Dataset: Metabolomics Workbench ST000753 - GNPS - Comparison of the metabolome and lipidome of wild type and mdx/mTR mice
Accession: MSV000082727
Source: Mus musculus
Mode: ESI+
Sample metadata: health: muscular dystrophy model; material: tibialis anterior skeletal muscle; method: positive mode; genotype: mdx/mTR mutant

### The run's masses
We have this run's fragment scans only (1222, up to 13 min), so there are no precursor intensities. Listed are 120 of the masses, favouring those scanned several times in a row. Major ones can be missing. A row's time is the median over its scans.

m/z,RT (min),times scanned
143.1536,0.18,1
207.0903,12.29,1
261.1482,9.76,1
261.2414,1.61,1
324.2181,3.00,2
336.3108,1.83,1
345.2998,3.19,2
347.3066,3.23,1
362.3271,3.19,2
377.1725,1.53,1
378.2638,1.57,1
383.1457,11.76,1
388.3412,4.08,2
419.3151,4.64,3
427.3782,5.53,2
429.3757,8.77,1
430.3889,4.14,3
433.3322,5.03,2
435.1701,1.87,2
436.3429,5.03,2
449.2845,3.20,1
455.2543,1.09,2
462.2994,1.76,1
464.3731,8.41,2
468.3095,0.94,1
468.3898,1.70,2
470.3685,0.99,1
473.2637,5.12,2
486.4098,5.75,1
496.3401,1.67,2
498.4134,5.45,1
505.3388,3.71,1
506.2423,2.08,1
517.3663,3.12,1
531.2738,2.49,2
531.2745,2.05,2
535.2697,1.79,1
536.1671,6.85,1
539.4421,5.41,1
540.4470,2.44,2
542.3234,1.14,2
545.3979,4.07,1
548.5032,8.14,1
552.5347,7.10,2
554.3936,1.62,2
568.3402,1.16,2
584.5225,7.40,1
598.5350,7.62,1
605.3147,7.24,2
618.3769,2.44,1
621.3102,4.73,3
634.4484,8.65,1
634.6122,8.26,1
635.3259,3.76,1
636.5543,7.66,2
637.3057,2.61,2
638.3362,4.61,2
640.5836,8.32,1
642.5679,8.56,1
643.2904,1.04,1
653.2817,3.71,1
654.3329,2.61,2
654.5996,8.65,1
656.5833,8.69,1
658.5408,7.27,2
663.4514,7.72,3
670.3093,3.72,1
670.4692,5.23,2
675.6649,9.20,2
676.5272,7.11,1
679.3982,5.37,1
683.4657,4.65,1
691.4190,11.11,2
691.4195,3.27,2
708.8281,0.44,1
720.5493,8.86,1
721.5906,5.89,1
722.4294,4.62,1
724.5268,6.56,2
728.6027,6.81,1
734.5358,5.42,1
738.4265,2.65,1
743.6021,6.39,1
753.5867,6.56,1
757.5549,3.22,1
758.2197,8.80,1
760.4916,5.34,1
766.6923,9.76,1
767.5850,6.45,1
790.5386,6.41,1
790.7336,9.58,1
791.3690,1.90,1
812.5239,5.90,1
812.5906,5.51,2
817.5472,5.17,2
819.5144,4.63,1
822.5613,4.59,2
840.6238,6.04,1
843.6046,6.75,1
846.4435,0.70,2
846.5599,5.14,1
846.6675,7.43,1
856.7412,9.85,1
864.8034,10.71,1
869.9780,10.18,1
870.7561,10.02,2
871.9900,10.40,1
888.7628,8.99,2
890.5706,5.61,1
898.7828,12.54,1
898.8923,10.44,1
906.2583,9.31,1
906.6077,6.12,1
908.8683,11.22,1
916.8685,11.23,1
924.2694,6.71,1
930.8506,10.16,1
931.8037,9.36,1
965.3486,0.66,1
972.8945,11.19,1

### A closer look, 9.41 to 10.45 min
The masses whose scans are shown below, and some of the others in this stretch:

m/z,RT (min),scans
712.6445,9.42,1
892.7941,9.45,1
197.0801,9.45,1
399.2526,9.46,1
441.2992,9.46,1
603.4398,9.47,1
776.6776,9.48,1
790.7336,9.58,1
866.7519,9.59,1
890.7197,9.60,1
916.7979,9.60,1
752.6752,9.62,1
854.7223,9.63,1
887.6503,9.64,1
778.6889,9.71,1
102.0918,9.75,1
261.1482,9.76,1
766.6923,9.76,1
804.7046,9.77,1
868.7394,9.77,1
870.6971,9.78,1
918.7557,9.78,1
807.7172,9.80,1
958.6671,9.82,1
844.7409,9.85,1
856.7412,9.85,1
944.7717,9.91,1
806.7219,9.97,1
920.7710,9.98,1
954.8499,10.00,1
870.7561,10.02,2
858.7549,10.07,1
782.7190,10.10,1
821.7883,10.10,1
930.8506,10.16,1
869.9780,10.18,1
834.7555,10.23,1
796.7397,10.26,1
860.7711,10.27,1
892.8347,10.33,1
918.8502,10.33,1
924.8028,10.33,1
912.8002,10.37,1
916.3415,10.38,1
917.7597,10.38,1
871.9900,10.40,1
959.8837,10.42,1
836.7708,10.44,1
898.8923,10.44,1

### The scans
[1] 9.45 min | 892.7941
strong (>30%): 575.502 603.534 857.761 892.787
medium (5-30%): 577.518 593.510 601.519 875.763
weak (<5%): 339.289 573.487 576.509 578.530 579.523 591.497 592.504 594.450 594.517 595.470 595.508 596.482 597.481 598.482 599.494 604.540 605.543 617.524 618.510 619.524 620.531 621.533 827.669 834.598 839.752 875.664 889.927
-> C55H106NO7+; most likely C55H102O7 as [M+NH4]+. No structure assigned. Confidence 0.98. Class: Glycerolipids.
Peak assignments: m/z 575.502 C37H67O4+; m/z 577.518 C37H69O4+; m/z 593.510 C37H69O5+; m/z 603.534 C39H71O4+; m/z 619.524 C39H71O5+; m/z 839.752 C55H99O5+; m/z 857.761 C55H101O6+; m/z 875.763 C55H103O7+; m/z 892.787 precursor

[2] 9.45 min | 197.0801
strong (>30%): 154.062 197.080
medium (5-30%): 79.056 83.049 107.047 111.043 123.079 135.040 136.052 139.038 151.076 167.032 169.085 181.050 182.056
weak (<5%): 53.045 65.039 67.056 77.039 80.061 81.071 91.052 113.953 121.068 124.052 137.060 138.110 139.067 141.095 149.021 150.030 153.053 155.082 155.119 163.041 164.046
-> C10H13O4+; most likely C10H12O4 as [M+H]+. No structure assigned. Confidence 0.97.
Possible structures for C10H12O4 [M+H]+ (probability): 0.06 2,6-dimethoxy-3,5-dimethylcyclohexa-2,5-diene-1,4-dione, COC1=C(C)C(=O)C(C)=C(OC)C1=O; 0.04 4,5-dimethoxy-3,6-dimethylcyclohexa-3,5-diene-1,2-dione, COC1=C(C)C(=O)C(=O)C(C)=C1OC; 0.90 not listed
Peak assignments: m/z 65.039 C5H5+; m/z 77.039 C6H5+; m/z 83.049 C5H7O+; m/z 111.043 C6H7O2+; m/z 123.079 C8H11O+; m/z 136.052 C8H8O2+•; m/z 137.060 C8H9O2+; m/z 139.038 C7H7O3+; m/z 151.076 C9H11O2+; m/z 153.053 C8H9O3+; m/z 154.062 C8H10O3+•; m/z 164.046 C9H8O3+•; m/z 169.085 C9H13O3+; m/z 181.050 C9H9O4+; m/z 182.056 C9H10O4+•; m/z 197.080 precursor

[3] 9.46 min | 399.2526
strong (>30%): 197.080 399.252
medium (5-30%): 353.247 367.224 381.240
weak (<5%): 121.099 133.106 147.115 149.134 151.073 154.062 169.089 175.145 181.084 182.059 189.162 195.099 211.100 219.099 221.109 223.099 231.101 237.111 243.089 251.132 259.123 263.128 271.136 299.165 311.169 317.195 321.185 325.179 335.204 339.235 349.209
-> Composition C25H35O4+; not identified further. Confidence 0.98.
Possible structures for C25H34O4 [M+H]+ (probability): 0.47 COC1=C(OC)C(=O)C(CCCCCCCCCCc2ccccc2)=C(C)C1=O; 0.53 not listed
Peak assignments: m/z 181.084 C10H13O3+; m/z 197.080 C10H13O4+; m/z 231.101 C14H15O3+; m/z 237.111 C13H17O4+; m/z 263.128 C15H19O4+; m/z 299.165 C19H23O3+; m/z 321.185 C22H25O2+; m/z 325.179 C21H25O3+; m/z 353.247 C24H33O2+; m/z 367.224 C24H31O3+; m/z 381.240 C25H33O3+; m/z 399.252 precursor

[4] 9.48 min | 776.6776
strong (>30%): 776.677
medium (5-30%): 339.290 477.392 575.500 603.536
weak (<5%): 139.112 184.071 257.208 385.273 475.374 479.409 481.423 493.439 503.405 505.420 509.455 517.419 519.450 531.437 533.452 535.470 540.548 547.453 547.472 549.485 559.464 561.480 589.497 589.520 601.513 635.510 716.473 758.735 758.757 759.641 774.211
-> [M+NH4]+ of TG 45:3, C48H86O6 (rule-based lipid annotation).
Peak assignments: m/z 139.112 C9H15O+; m/z 339.290 C21H39O3+; m/z 385.273 C25H37O3+; m/z 475.374 C30H51O4+; m/z 477.392 C30H53O4+; m/z 479.409 C30H55O4+; m/z 481.423 C30H57O4+; m/z 503.405 C32H55O4+; m/z 509.455 C32H61O4+; m/z 531.437 C34H59O4+; m/z 533.452 C34H61O4+; m/z 535.470 C34H63O4+; m/z 540.548 C38H70N+; m/z 547.472 C35H63O4+; m/z 549.485 C35H65O4+; m/z 575.500 C37H67O4+; m/z 589.520 C38H69O4+; m/z 603.536 C39H71O4+; m/z 776.677 precursor

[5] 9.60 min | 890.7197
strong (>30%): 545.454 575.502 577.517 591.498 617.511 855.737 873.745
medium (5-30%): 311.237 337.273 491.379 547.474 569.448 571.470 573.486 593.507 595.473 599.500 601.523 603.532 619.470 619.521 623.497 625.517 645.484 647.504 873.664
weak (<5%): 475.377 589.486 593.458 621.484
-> Tentative composition C57H96NO6+.
Peak assignments: m/z 311.237 C22H31O+; m/z 337.273 C21H37O3+; m/z 475.377 C30H51O4+; m/z 545.454 C35H61O4+; m/z 571.470 C37H63O4+; m/z 573.486 C37H65O4+; m/z 575.502 C37H67O4+; m/z 577.517 C37H69O4+; m/z 591.498 C37H67O5+; m/z 593.458 C39H61O4+; m/z 595.473 C39H63O4+; m/z 599.500 C39H67O4+; m/z 603.532 C39H71O4+; m/z 617.511 C39H69O5+; m/z 619.470 C41H63O4+; m/z 621.484 C41H65O4+; m/z 625.517 C41H69O4+; m/z 645.484 C43H65O4+; m/z 647.504 C43H67O4+

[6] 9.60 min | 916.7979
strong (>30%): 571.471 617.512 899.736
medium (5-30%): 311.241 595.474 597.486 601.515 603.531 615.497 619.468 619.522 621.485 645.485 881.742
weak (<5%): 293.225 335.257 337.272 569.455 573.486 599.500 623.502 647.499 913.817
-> C57H106NO7+; most likely C57H102O7 as [M+NH4]+. No structure assigned. Confidence 0.91. Class: Glycerolipids. This scan alone may not settle the call.
Peak assignments: m/z 337.272 C21H37O3+; m/z 571.471 C37H63O4+; m/z 573.486 C37H65O4+; m/z 599.500 C39H67O4+; m/z 601.515 C39H69O4+; m/z 603.531 C39H71O4+; m/z 615.497 C39H67O5+; m/z 617.512 C39H69O5+

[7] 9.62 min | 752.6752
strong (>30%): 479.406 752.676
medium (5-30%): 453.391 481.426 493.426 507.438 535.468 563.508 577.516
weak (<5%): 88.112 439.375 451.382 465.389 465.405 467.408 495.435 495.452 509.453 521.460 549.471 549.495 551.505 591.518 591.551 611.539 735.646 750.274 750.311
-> triacylglycerol; TG 43:1; C46H86O6; [M+NH4]+.
Peak assignments: m/z 88.112 C5H14N+; m/z 453.391 C28H53O4+; m/z 467.408 C29H55O4+; m/z 479.406 C30H55O4+; m/z 481.426 C30H57O4+; m/z 493.426 C31H57O4+; m/z 507.438 C32H59O4+; m/z 509.453 C32H61O4+; m/z 535.468 C34H63O4+; m/z 551.505 C35H67O4+; m/z 577.516 C37H69O4+; m/z 752.676 precursor

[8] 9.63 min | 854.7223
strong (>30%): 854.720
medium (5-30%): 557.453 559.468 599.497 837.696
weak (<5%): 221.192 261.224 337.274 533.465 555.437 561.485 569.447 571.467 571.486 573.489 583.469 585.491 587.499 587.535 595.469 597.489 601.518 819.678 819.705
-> Lipid: TG 51:6 (C54H92O6, [M+NH4]+). Only the total of carbons and double bonds is known.
Peak assignments: m/z 337.274 C21H37O3+; m/z 555.437 C36H59O4+; m/z 557.453 C36H61O4+; m/z 559.468 C36H63O4+; m/z 561.485 C36H65O4+; m/z 569.447 C36H59NO4+•; m/z 571.467 C37H63O4+; m/z 573.489 C37H65O4+; m/z 583.469 C38H63O4+; m/z 585.491 C38H65O4+; m/z 587.499 C38H67O4+; m/z 587.535 C39H71O3+; m/z 595.469 C39H63O4+; m/z 597.489 C39H65O4+; m/z 601.518 C39H69O4+; m/z 819.678 C54H91O5+; m/z 837.696 C54H93O6+; m/z 854.720 precursor

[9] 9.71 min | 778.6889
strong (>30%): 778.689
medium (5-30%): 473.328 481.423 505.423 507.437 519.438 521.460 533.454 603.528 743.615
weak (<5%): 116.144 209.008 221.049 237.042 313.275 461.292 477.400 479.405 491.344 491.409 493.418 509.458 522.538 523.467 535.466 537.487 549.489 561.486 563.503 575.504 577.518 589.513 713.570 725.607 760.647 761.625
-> Level 3: TG 45:2 | C48H88O6 | [M+NH4]+.
Peak assignments: m/z 479.405 C30H55O4+; m/z 481.423 C30H57O4+; m/z 491.409 C31H55O4+; m/z 505.423 C32H57O4+; m/z 507.437 C32H59O4+; m/z 509.458 C32H61O4+; m/z 519.438 C33H59O4+; m/z 521.460 C33H61O4+; m/z 533.454 C34H61O4+; m/z 549.489 C35H65O4+; m/z 561.486 C36H65O4+; m/z 563.503 C36H67O4+; m/z 575.504 C37H67O4+; m/z 577.518 C37H69O4+; m/z 778.689 precursor

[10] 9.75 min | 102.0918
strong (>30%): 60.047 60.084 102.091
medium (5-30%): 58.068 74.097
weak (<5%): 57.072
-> Tentative composition C5H12NO+.

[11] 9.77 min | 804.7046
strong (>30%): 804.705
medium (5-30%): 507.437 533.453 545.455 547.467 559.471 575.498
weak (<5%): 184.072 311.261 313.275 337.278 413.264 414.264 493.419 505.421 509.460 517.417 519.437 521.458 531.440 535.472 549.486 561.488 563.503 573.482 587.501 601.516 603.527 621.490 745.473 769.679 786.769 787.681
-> Level 3: TG 47:3 | C50H90O6 | [M+NH4]+.
Peak assignments: m/z 505.421 C32H57O4+; m/z 507.437 C32H59O4+; m/z 519.437 C33H59O4+; m/z 521.458 C33H61O4+; m/z 531.440 C34H59O4+; m/z 533.453 C34H61O4+; m/z 535.472 C34H63O4+; m/z 545.455 C35H61O4+; m/z 547.467 C35H63O4+; m/z 549.486 C35H65O4+; m/z 559.471 C36H63O4+; m/z 561.488 C36H65O4+; m/z 563.503 C36H67O4+; m/z 575.498 C37H67O4+; m/z 587.501 C38H67O4+; m/z 601.516 C39H69O4+; m/z 787.681 C50H91O6+; m/z 804.705 precursor

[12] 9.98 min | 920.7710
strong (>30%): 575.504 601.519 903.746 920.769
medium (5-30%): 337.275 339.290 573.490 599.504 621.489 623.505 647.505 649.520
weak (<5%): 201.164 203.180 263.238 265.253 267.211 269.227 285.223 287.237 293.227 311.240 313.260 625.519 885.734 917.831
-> Level 3: TG 56:8 | C59H98O6 | [M+NH4]+.
Peak assignments: m/z 201.164 C15H21+; m/z 267.211 C20H27+; m/z 285.223 C20H29O+; m/z 287.237 C20H31O+; m/z 337.275 C21H37O3+; m/z 339.290 C21H39O3+; m/z 575.504 C37H67O4+; m/z 599.504 C39H67O4+; m/z 601.519 C39H69O4+; m/z 621.489 C41H65O4+; m/z 623.505 C41H67O4+; m/z 625.519 C41H69O4+; m/z 647.505 C43H67O4+; m/z 649.520 C43H69O4+; m/z 885.734 C59H97O5+; m/z 903.746 C59H99O6+; m/z 920.769 precursor

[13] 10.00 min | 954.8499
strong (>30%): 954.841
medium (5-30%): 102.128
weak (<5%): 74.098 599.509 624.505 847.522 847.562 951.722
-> Tentative composition C61H112NO6+. Confidence 0.81. Class: Glycerolipids.

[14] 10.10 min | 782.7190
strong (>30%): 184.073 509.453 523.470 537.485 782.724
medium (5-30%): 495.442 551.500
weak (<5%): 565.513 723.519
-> Level 3: TG 45:0 | C48H92O6 | [M+NH4]+.
Peak assignments: m/z 495.442 C31H59O4+; m/z 509.453 C32H61O4+; m/z 523.470 C33H63O4+; m/z 537.485 C34H65O4+; m/z 551.500 C35H67O4+; m/z 782.724 precursor

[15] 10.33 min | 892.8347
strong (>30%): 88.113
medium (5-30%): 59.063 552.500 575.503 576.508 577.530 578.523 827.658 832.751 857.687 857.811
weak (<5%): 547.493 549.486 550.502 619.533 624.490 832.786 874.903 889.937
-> Tentative composition C56H110NO6+. This scan alone may not settle the call. Confidence 0.75.
Peak assignments: m/z 547.493 C32H67O6+; m/z 549.486 C35H65O4+; m/z 552.500 C34H66NO4+; m/z 576.508 C37H68O4+•

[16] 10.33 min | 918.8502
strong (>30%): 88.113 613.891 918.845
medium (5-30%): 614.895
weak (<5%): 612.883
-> Tentative composition C58H112NO6+.

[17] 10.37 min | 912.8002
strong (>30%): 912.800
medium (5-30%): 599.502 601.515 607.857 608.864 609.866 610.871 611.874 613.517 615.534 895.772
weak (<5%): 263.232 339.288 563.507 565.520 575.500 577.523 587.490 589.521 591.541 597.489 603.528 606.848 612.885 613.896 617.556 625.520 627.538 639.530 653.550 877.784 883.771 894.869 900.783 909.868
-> Tentative composition C58H106NO6+. Confidence 0.89.
Peak assignments: m/z 339.288 C21H39O3+; m/z 565.520 C36H69O4+; m/z 575.500 C37H67O4+; m/z 589.521 C38H69O4+; m/z 591.541 C41H69NO+•; m/z 597.489 C39H65O4+; m/z 599.502 C39H67O4+; m/z 601.515 C39H69O4+; m/z 613.517 C40H69O4+; m/z 615.534 C40H71O4+; m/z 625.520 C41H69O4+; m/z 627.538 C41H71O4+; m/z 639.530 C42H71O4+; m/z 883.771 C57H103O6+; m/z 895.772 C58H103O6+; m/z 912.800 precursor

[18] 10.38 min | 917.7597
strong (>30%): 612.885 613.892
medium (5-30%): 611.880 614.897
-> Tentative composition C58H102NaO6+. This ion alone may not settle the call. Some main peaks are unassigned, so the spectrum may be mixed.

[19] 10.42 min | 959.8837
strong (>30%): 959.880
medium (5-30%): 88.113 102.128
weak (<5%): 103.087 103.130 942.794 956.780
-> Tentative composition C61H116NO6+. The selected precursor is its M+1 isotope peak. Confidence 0.68.

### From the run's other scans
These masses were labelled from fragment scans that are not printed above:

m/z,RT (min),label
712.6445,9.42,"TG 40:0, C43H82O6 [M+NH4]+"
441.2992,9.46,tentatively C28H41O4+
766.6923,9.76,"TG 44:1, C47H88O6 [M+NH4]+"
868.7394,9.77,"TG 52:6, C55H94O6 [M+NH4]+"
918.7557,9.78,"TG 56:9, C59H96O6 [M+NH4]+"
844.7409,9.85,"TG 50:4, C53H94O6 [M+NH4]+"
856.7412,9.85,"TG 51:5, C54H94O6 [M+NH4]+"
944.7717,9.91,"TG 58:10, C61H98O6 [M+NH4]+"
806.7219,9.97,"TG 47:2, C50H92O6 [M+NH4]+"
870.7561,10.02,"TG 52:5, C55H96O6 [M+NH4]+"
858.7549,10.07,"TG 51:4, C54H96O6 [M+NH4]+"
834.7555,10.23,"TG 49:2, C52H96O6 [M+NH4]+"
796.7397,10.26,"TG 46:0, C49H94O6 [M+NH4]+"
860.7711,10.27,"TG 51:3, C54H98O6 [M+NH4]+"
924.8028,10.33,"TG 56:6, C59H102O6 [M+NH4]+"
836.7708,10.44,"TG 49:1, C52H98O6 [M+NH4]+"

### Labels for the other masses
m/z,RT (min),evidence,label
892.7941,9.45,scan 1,probably C55H102O7 [M+NH4]+
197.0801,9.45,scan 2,probably C10H12O4 [M+H]+
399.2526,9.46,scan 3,C25H35O4+
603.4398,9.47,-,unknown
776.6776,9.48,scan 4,"TG 45:3, C48H86O6 [M+NH4]+"
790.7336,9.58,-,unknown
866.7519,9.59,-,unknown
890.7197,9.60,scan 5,tentatively C57H96NO6+
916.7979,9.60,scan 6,probably C57H102O7 [M+NH4]+
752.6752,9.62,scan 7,"TG 43:1, C46H86O6 [M+NH4]+"
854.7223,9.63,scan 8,"TG 51:6, C54H92O6 [M+NH4]+"
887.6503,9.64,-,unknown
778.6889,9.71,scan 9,"TG 45:2, C48H88O6 [M+NH4]+"
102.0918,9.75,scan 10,tentatively C5H12NO+
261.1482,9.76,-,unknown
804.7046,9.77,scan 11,"TG 47:3, C50H90O6 [M+NH4]+"
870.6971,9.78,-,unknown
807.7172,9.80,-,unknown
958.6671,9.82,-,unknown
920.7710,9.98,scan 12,"TG 56:8, C59H98O6 [M+NH4]+"
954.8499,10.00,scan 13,tentatively C61H112NO6+
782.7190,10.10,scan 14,"TG 45:0, C48H92O6 [M+NH4]+"
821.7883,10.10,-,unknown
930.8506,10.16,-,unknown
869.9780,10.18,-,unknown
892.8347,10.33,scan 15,tentatively C56H110NO6+
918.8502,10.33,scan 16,tentatively C58H112NO6+
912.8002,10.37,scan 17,tentatively C58H106NO6+
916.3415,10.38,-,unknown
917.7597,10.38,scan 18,tentatively C58H102NaO6+ (the spectrum may be mixed)
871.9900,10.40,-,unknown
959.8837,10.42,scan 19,perhaps an isotope peak of C61H116NO6+
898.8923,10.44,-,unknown